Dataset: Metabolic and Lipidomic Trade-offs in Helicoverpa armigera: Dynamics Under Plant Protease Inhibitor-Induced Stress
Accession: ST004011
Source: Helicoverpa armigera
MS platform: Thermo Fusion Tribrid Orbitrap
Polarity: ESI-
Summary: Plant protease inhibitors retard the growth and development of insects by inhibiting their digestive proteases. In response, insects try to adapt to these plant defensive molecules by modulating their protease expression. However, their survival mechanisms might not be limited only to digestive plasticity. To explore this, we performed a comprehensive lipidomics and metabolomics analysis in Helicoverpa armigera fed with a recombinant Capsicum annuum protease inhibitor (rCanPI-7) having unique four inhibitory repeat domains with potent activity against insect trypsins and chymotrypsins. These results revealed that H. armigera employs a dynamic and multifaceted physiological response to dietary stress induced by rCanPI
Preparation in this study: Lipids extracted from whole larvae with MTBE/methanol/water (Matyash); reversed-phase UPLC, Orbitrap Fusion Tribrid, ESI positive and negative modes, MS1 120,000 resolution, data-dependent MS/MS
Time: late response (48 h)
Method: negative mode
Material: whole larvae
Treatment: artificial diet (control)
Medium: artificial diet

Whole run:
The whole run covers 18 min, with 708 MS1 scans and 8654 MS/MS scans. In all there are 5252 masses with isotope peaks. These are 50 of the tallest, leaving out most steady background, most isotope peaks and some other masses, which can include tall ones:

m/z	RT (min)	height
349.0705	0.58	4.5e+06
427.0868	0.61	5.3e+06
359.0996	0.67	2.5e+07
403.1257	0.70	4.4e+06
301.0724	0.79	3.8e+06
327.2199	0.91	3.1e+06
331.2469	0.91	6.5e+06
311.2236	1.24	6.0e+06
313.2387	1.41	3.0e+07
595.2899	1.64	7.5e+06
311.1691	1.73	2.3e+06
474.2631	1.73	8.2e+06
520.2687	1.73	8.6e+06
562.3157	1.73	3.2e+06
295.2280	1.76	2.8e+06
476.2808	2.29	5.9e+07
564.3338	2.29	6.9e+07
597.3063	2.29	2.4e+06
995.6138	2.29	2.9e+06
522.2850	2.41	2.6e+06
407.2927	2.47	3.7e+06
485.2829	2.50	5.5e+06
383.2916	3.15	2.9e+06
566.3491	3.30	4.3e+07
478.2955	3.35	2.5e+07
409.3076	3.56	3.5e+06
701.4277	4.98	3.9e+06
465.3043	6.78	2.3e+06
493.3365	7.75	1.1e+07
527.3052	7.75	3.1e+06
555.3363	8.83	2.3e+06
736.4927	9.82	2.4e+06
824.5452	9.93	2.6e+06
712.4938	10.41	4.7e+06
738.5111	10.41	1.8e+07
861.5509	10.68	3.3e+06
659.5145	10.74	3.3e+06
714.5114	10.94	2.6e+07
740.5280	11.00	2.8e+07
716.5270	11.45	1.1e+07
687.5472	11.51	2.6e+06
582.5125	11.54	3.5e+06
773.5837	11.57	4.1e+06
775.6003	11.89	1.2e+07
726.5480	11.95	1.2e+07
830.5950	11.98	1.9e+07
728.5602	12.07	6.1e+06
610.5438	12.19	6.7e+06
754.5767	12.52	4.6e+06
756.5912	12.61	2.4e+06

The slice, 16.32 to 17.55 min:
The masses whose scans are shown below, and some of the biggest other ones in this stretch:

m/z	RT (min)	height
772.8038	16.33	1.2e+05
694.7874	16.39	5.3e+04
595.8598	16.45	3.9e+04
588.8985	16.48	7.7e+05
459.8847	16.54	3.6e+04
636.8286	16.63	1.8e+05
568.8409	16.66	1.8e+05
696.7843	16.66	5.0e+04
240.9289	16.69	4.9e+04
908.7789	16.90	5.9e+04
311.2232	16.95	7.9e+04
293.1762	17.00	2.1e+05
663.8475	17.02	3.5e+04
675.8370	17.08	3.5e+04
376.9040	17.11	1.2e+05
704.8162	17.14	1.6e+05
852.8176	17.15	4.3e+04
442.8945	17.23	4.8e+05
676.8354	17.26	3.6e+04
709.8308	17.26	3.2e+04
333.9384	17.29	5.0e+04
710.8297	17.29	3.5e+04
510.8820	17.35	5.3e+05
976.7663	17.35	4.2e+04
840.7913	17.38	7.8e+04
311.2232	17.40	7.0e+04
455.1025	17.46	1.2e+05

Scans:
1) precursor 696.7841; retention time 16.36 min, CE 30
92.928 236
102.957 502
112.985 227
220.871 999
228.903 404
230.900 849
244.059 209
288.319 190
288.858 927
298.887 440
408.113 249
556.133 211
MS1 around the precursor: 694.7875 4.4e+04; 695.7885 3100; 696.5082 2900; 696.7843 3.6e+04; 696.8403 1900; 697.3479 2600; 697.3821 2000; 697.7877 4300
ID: Reads as inorganic or metal-containing ion.

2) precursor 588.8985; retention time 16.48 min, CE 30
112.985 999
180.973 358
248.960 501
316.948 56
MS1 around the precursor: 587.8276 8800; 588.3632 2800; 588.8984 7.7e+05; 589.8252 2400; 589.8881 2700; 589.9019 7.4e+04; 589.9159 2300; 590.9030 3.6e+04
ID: Reads as inorganic or metal-containing ion.

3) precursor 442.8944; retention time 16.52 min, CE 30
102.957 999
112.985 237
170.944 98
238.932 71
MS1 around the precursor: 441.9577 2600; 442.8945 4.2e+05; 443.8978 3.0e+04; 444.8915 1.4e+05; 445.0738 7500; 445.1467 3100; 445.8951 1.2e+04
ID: Reads as inorganic or metal-containing ion.

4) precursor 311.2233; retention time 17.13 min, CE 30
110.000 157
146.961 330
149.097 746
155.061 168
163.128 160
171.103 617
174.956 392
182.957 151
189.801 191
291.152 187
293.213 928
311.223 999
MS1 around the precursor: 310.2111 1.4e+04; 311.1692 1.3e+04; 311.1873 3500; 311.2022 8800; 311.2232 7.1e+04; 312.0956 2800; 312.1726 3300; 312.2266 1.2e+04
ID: The ion is C18H31O4-.
Annotated peaks:
  149.097 C10H13O-
  171.103 C9H15O3-
  293.213 C18H29O3-
  311.223 C18H31O4- precursor

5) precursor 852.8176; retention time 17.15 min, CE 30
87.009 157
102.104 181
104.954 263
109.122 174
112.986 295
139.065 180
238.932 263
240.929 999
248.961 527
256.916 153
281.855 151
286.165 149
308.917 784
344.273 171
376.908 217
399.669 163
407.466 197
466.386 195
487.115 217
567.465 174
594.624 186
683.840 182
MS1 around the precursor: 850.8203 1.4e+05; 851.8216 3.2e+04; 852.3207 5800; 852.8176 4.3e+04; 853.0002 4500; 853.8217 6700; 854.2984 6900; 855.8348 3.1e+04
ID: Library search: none. Formula: undetermined.

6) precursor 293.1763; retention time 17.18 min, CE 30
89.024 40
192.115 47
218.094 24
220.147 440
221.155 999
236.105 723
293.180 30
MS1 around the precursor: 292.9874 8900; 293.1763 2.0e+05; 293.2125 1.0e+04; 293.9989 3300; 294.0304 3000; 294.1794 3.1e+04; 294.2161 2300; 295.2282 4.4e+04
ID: Formula only (level 4): ion C17H25O4-; adduct uncertain.
Annotated peaks:
  220.147 C14H20O2-•
  221.155 C14H21O2-
  236.105 C13H16O4-•

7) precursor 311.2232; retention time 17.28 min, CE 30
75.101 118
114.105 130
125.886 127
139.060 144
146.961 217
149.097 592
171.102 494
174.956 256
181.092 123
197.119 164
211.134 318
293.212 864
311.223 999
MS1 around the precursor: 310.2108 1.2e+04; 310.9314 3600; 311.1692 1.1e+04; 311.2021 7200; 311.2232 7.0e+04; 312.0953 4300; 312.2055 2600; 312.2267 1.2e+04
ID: The ion is C18H31O4-.
Annotated peaks:
  149.097 C10H13O-
  171.102 C9H15O3-
  197.119 C11H17O3-
  211.134 C12H19O3-
  293.212 C18H29O3-
  311.223 C18H31O4- precursor

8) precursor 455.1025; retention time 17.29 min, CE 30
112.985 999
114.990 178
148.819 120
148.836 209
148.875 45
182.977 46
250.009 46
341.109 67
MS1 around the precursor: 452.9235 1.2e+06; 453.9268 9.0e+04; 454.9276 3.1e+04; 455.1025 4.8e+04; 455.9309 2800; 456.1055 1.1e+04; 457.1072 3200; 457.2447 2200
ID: Reads as magnesium adduct ion (MgC16H24O12Na-).

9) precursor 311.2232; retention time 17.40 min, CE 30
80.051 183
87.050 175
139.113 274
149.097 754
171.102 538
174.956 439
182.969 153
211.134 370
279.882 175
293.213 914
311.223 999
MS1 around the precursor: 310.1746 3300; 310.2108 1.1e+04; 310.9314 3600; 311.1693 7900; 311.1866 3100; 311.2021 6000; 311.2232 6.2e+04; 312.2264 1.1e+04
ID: The ion is C18H31O4-.
Annotated peaks:
  139.113 C9H15O-
  149.097 C10H13O-
  171.102 C9H15O3-
  211.134 C12H19O3-
  293.213 C18H29O3-
  311.223 C18H31O4- precursor

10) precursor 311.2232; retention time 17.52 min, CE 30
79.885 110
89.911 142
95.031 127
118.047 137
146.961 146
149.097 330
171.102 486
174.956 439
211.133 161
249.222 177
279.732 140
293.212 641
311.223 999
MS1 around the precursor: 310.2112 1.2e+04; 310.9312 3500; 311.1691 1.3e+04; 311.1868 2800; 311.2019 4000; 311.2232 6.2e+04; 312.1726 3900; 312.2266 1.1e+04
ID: The ion is C18H31O4-.
Annotated peaks:
  149.097 C10H13O-
  171.102 C9H15O3-
  211.133 C12H19O3-
  249.222 C17H29O-
  293.212 C18H29O3-
  311.223 C18H31O4- precursor

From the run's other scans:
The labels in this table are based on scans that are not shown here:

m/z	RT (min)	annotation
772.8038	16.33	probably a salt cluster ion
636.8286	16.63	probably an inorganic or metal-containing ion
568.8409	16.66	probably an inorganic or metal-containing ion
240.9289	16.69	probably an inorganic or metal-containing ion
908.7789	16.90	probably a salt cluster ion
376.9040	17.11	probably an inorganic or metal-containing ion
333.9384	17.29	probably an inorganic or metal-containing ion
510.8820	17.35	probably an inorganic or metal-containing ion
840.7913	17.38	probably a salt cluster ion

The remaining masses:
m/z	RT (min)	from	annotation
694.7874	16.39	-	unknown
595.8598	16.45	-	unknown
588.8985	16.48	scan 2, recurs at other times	probably an inorganic or metal-containing ion (perhaps background, or a peak's tail)
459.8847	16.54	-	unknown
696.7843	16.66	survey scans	probably an isotope peak of 694.7874
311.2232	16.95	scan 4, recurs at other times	C18H31O4- (perhaps background, or a peak's tail)
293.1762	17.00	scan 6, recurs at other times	C17H25O4- (perhaps background, or a peak's tail)
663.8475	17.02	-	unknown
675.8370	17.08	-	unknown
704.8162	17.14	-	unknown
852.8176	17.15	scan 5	unknown
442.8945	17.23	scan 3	probably an inorganic or metal-containing ion
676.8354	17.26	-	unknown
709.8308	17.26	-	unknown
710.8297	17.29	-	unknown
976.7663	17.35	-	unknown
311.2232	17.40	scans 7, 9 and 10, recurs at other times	C18H31O4- (perhaps background, or a peak's tail)
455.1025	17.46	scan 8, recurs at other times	probably a magnesium adduct ion (perhaps background, or a peak's tail)